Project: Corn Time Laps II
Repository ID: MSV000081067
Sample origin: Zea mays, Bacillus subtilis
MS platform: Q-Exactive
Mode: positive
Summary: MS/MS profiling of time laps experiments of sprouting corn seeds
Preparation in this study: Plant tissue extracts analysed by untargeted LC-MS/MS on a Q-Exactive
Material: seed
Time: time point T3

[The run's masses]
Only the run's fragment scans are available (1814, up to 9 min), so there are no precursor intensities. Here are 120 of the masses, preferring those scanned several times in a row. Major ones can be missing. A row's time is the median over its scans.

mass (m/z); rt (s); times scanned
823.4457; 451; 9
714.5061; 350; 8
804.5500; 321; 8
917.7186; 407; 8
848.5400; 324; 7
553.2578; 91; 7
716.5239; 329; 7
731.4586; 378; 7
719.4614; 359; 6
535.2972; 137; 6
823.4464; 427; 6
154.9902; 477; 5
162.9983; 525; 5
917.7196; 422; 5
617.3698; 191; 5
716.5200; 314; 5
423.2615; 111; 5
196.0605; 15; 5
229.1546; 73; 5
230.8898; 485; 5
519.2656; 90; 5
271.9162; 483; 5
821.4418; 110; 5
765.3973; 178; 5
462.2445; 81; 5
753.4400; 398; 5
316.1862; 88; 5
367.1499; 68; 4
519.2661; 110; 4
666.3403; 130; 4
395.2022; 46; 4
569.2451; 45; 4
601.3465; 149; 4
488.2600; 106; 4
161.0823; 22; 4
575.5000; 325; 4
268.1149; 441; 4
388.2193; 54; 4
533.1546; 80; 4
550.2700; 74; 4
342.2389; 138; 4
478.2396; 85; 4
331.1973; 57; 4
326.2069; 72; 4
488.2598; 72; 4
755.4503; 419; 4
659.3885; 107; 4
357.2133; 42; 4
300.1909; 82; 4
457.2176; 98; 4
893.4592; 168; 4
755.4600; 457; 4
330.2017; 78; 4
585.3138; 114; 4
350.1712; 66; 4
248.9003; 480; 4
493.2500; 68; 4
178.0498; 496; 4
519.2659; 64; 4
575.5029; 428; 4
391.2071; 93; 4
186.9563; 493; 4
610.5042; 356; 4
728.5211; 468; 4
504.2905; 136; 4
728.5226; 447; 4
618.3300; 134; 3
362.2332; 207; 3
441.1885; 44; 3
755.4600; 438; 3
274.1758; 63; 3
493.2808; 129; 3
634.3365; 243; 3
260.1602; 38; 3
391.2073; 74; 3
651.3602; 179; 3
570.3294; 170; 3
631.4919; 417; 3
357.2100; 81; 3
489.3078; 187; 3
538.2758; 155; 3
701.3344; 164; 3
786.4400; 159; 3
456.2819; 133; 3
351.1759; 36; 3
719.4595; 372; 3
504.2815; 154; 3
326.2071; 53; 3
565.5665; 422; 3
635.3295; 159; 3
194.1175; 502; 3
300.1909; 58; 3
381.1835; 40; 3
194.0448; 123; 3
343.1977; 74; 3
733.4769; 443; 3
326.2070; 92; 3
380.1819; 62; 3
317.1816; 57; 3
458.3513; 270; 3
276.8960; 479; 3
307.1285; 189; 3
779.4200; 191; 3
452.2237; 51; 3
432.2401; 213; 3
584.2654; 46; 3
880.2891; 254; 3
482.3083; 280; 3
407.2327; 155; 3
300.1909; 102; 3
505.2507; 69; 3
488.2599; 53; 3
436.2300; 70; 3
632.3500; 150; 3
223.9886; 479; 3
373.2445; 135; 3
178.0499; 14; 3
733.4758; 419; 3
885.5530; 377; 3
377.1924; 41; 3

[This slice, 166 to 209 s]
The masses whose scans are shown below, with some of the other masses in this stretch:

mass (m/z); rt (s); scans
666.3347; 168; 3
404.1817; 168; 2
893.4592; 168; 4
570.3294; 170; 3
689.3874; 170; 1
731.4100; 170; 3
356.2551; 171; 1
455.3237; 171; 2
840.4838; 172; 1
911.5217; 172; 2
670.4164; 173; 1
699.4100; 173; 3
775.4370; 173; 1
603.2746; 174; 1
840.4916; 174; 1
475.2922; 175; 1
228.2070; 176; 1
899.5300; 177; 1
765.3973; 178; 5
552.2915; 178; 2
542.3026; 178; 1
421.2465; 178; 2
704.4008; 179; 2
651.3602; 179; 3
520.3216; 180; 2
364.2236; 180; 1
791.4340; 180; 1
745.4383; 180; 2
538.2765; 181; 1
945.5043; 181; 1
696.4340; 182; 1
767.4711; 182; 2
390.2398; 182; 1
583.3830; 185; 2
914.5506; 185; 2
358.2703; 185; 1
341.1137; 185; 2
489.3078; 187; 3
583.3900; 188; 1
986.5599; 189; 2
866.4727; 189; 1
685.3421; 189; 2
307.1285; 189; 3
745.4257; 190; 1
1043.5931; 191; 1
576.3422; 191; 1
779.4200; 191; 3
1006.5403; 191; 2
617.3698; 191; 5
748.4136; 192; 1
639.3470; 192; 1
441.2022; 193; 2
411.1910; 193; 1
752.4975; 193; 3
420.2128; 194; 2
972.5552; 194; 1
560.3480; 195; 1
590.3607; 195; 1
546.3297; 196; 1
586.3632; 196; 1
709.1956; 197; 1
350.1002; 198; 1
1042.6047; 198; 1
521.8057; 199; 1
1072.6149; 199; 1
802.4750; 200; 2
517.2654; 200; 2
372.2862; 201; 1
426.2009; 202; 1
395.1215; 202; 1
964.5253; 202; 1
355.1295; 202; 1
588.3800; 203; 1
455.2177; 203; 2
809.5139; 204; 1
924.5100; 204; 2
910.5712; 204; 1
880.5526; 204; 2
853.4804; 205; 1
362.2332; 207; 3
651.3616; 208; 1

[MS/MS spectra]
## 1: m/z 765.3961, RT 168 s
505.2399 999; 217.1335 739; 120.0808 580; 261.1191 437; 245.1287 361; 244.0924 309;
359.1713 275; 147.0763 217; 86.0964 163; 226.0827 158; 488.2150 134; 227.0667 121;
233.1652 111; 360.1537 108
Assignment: Likely formula C38H52N8O9 ([M+H]+, ion C38H53N8O9+). Class: Polypeptides.

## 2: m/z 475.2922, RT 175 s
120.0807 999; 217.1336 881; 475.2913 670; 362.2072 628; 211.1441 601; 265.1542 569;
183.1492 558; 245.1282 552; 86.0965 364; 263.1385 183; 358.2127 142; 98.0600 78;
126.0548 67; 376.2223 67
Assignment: Likely formula C25H38N4O5 ([M+H]+, ion C25H39N4O5+). Class: Polypeptides.
Possible structures for C25H38N4O5 [M+H]+ (probability):
  0.09 CC(C)CC(N)C(=O)N1CCCC1C(=O)NC(Cc1ccccc1)C(=O)NC(C(=O)O)C(C)C (in silico)
  0.07 CCC(C)C(N)C(=O)N1CCCC1C(=O)NC(Cc1ccccc1)C(=O)NC(C(=O)O)C(C)C (in silico)
  0.84 other

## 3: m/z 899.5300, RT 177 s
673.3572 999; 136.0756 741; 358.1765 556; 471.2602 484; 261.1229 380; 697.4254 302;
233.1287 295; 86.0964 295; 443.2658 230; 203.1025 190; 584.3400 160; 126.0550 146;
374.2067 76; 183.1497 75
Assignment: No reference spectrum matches. Formula: undetermined. Small ions: 86.0964 C5H12N+.

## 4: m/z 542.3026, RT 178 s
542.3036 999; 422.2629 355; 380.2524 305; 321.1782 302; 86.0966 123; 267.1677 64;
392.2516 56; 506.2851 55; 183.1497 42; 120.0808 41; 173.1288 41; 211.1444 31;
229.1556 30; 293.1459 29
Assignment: Fragments: 321.1782 C15H26N2NaO4+, 267.1677 C12H24N2NaO3+, 86.0966 C5H12N+. The ion is C24H45N3NaO9+.

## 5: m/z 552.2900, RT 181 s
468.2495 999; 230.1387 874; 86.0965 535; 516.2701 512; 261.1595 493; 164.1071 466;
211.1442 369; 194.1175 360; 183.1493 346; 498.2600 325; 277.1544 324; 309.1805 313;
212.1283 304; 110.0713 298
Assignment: Peaks explained: 468.2495 C26H34N3O5+, 230.1387 C11H20NO4+. Best ion formula, uncertain: C27H42N3O9+.

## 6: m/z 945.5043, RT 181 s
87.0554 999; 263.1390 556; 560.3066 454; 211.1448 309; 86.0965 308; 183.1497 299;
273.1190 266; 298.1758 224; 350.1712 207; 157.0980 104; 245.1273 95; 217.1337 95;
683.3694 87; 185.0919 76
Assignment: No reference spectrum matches. Formula: undetermined. Small ions: 87.0554 C3H7N2O+, 86.0965 C5H12N+.

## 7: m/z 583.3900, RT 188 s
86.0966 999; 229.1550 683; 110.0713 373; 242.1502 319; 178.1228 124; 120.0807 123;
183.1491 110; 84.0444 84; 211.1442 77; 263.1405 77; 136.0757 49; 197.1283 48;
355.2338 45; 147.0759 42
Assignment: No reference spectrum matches. Formula: undetermined. Small ions: 120.0807 C8H10N+, 86.0966 C5H12N+, 84.0444 C4H6NO+.

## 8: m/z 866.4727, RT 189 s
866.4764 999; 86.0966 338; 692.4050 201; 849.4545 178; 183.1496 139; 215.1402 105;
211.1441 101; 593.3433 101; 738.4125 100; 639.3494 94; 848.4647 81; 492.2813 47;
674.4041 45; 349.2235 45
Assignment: Likely formula C41H65N9O10 ([M+Na]+, ion C41H65N9NaO10+). This ion alone may not settle the call.

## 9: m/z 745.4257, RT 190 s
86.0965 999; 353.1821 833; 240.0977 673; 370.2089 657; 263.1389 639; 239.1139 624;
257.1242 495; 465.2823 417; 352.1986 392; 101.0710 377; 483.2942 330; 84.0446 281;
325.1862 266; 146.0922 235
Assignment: Likely formula C36H56N8O9 ([M+H]+, ion C36H57N8O9+). Class: Polypeptides.

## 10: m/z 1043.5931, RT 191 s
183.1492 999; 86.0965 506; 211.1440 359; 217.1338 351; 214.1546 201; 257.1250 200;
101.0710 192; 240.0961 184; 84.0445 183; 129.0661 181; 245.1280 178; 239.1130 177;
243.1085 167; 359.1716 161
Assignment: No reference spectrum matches. Formula: undetermined. Small ions: 101.0710 C4H9N2O+, 86.0965 C5H12N+, 84.0445 C4H6NO+.

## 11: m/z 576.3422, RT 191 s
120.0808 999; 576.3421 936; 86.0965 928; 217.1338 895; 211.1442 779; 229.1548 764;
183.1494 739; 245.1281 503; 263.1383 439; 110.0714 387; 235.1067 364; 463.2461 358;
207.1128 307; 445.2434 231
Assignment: Likely formula C29H45N5O7 ([M+H]+, ion C29H46N5O7+). This scan alone may not settle the call.

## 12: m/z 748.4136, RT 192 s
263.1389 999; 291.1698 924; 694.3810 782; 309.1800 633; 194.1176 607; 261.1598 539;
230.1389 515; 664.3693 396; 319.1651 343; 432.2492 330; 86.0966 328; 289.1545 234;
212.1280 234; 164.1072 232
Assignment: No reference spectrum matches. Formula: undetermined. Neutral losses: 3 H2O to 694.3810. Small ions: 164.1072 C10H14NO+, 86.0966 C5H12N+.

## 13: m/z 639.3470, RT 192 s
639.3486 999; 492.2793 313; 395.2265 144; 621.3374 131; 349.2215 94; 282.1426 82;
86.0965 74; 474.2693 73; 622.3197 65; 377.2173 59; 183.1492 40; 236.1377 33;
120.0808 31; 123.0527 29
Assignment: Likely formula C31H48N6O7 ([M+Na]+, ion C31H48N6NaO7+). Class: Polypeptides. This ion alone may not settle the call.

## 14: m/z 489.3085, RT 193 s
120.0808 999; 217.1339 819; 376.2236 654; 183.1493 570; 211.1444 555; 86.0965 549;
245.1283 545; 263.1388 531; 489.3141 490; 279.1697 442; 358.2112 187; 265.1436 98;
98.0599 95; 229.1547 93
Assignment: Likely formula C26H40N4O5 ([M+H]+, ion C26H41N4O5+). Class: Polypeptides.

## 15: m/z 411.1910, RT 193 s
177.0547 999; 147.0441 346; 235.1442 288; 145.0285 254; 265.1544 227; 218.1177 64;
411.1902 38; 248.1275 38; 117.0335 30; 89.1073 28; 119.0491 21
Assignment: [M+H]+ of C23H26N2O5, probably COc1cc(C=CC(=O)NCCCCNC(=O)C=Cc2ccc(O)cc2)ccc1O. Class: Cinnamic acids and derivatives.
Possible structures for C23H26N2O5 [M+H]+ (probability):
  0.73 COc1cc(C=CC(=O)NCCCCNC(=O)C=Cc2ccc(O)cc2)ccc1O
  0.04 Coumaroyl feruloylputrescine, COc1cc(C=CC(=O)N(CCCCN)C(=O)C=Cc2ccc(O)cc2)ccc1O
  0.23 other

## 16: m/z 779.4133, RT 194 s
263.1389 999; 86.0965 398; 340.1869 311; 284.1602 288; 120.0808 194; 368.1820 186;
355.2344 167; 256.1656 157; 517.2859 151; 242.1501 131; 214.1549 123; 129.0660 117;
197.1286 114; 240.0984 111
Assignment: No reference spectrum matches. Formula: undetermined. Small ions: 120.0808 C8H10N+, 86.0965 C5H12N+.

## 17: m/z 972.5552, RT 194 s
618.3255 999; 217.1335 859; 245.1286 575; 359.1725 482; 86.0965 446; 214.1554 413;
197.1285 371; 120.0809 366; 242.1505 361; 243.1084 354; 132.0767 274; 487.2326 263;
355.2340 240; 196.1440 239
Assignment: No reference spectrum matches. Formula: undetermined. Small ions: 120.0809 C8H10N+, 86.0965 C5H12N+.

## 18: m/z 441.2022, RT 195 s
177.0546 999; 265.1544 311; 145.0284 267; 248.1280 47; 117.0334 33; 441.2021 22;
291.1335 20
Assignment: Diferuloyl putrescine, C24H28N2O6, [M+H]+, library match (level 2). SMILES COc1cc(C=CC(=O)NCCCCNC(=O)C=Cc2ccc(O)c(OC)c2)ccc1O. Belongs to Phenols.

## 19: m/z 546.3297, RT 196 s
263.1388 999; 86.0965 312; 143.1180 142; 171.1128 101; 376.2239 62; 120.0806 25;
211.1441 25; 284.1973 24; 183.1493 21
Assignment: Fragment formulas: 263.1388 C14H19N2O3+, 143.1180 C7H15N2O+, 86.0965 C5H12N+. Likely formula C28H43N5O6 ([M+H]+, ion C28H44N5O6+).

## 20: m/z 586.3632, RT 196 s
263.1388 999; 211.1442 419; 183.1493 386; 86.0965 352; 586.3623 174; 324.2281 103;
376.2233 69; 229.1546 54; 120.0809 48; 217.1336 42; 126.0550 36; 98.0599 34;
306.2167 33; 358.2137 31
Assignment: [M+H]+ of C31H47N5O6; a weak lead is CC(C)CC(N)C(=O)N1CCCC1C(=O)NC(CC(C)C)C(=O)N1CCCC1C(=O)NC(Cc1ccccc1)C(=O)O or something close to it.
Possible structures for C31H47N5O6 [M+H]+ (probability):
  0.34 CC(C)CC(N)C(=O)N1CCCC1C(=O)NC(CC(C)C)C(=O)N1CCCC1C(=O)NC(Cc1ccccc1)C(=O)O
  0.66 other

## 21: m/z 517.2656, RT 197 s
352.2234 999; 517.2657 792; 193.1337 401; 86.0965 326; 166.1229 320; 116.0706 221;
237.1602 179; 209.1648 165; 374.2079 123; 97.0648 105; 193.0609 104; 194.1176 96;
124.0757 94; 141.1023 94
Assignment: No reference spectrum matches. Formula: undetermined. Small ions: 166.1229 C10H16NO+, 116.0706 C5H10NO2+, 86.0965 C5H12N+.

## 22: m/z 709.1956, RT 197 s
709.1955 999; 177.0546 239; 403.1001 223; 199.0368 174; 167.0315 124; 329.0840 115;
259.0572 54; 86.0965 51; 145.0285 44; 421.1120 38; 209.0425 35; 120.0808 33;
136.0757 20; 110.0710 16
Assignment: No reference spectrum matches. Formula: undetermined. Small ions: 120.0808 C8H10N+, 110.0710 C5H8N3+, 86.0965 C5H12N+.

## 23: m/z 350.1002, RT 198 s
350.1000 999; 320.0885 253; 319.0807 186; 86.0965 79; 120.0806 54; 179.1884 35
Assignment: Best ion formula, uncertain: C18H17NNaO5+.

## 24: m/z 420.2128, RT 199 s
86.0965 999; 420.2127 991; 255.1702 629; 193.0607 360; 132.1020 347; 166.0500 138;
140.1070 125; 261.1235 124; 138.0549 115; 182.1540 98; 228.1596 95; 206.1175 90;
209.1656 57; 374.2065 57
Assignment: Fragment formulas: 255.1702 C13H23N2O3+, 193.0607 C9H9N2O3+, 132.1020 C6H14NO2+, 86.0965 C5H12N+. Best ion formula, uncertain: C21H30N3O6+.

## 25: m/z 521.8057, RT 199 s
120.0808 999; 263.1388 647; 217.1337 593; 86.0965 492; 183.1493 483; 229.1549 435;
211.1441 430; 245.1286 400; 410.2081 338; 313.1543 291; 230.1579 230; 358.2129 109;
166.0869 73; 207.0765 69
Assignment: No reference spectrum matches. Formula: undetermined. Small ions: 120.0808 C8H10N+, 86.0965 C5H12N+.

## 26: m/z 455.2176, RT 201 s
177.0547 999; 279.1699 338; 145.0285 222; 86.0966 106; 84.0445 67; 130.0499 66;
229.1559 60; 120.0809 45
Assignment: Likely formula C25H30N2O6 ([M+H]+, ion C25H31N2O6+). Class: Cinnamic acids and derivatives.
Possible structures for C25H30N2O6 [M+H]+ (probability):
  0.21 COc1cc(C=CC(=O)NCCCCCNC(=O)C=Cc2ccc(O)c(OC)c2)ccc1O (in silico)
  0.79 other

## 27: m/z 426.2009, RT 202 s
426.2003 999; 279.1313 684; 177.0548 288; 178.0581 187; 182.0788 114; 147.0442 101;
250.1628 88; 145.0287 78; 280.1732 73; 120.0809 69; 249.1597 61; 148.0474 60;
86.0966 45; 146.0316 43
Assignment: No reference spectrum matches. Formula: undetermined. Small ions: 120.0809 C8H10N+, 86.0966 C5H12N+.

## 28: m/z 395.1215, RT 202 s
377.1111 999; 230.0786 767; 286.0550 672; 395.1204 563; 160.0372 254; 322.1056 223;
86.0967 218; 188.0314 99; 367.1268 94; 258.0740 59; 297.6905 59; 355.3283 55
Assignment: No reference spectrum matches. Ranked ion formulas (unconfirmed): C14H24N2O9P+, score 0.67; C19H20N2NaO6+, score 0.16; C19H18F3N2O4+, score 0.10. Top candidate: [M+H]+ of C14H23N2O9P. If C14H24N2O9P+: fragments: 377.1111 C14H22N2O8P+, 322.1056 C12H21NO7P+, 230.0786 C6H17NO6P+, 160.0372 C2H11NO5P+. Neutral losses: H2O to 377.1111.

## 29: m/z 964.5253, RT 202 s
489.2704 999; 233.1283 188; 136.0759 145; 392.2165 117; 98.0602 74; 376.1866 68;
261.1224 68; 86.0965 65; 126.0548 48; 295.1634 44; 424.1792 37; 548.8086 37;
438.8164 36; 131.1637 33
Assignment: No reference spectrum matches. Formula: undetermined. Small ions: 136.0759 C8H10NO+, 98.0602 C5H8NO+, 86.0965 C5H12N+.

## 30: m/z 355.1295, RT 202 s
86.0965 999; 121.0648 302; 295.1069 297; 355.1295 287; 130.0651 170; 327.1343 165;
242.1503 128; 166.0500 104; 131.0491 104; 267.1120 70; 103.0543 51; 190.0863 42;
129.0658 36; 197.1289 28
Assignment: Best ion formula, uncertain: C19H19N2O5+.

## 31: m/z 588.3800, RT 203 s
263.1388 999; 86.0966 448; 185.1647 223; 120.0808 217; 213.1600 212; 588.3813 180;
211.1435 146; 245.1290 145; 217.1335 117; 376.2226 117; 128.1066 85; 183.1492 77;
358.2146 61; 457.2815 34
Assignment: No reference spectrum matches. Formula: undetermined. Small ions: 120.0808 C8H10N+, 86.0966 C5H12N+.

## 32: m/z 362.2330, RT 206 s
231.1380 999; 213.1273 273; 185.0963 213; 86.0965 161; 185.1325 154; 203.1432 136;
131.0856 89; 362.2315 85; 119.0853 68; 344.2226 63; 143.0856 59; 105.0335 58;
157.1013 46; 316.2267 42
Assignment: Likely formula C21H31NO4 ([M+H]+, ion C21H32NO4+).

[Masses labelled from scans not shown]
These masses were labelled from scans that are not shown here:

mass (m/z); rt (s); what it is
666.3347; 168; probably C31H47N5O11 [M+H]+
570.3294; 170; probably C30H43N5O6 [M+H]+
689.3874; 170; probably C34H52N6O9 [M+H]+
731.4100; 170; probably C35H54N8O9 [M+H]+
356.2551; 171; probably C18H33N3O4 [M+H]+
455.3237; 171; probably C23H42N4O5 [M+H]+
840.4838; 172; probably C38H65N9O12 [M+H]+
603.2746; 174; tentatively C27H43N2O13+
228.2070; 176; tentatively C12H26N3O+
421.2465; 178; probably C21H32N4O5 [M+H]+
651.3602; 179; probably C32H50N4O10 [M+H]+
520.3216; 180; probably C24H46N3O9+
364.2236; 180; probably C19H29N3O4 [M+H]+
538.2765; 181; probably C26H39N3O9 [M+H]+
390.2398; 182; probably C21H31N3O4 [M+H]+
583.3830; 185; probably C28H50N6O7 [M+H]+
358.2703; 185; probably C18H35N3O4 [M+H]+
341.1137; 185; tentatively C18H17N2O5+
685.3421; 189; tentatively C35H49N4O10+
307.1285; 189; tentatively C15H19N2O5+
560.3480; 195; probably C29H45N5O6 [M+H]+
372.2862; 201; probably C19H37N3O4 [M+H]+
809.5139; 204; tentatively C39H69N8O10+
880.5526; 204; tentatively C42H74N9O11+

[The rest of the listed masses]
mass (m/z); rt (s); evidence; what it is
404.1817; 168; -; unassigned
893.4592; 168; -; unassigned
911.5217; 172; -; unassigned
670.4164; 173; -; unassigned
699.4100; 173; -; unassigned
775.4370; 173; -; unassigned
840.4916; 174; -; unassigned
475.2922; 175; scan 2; probably C25H38N4O5 [M+H]+
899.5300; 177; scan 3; unassigned
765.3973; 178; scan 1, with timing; probably C38H52N8O9 [M+H]+, though it may just be [2M+K]+ of the molecule that gives 364.2236 (C19H29N3O4)
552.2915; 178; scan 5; tentatively C27H42N3O9+
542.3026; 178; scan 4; C24H45N3NaO9+
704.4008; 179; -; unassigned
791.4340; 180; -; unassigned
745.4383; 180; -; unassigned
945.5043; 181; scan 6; unassigned
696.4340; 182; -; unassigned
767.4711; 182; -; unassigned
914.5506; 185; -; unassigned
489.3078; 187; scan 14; probably C26H40N4O5 [M+H]+
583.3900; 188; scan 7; unassigned
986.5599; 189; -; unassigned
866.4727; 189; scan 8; probably C41H65N9O10 [M+Na]+
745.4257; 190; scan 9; probably C36H56N8O9 [M+H]+
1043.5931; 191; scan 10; unassigned
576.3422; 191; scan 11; probably C29H45N5O7 [M+H]+
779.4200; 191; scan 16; unassigned
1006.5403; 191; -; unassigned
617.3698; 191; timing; probably [M+H]+ of the molecule that gives 639.3470 (C31H48N6O7)
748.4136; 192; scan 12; unassigned
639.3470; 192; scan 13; probably C31H48N6O7 [M+Na]+
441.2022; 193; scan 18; putatively Diferuloyl putrescine, C24H28N2O6 [M+H]+
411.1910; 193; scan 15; likely COc1cc(C=CC(=O)NCCCCNC(=O)C=Cc2ccc(O)cc2)ccc1O, C23H26N2O5 [M+H]+
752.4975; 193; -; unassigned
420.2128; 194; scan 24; tentatively C21H30N3O6+
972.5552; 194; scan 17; unassigned
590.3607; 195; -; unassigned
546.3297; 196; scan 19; probably C28H43N5O6 [M+H]+
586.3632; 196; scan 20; tentatively CC(C)CC(N)C(=O)N1CCCC1C(=O)NC(CC(C)C)C(=O)N1CCCC1C(=O)NC(Cc1ccccc1)C(=O)O or an isomer, C31H47N5O6 [M+H]+
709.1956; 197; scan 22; unassigned
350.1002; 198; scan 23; tentatively C18H17NNaO5+
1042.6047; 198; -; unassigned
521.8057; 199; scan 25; unassigned
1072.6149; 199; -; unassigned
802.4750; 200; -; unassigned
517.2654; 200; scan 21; unassigned
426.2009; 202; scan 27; unassigned
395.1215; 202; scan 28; unassigned
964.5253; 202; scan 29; unassigned
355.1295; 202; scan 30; tentatively C19H19N2O5+
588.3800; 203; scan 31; unassigned
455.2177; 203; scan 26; probably C25H30N2O6 [M+H]+
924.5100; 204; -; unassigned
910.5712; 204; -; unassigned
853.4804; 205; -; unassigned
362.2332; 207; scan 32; probably C21H31NO4 [M+H]+
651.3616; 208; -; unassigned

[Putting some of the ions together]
- At 192 s, 2 masses probably come from one molecule, C31H48N6O7: 639.3470 [M+Na]+ and 617.3698 [M+H]+.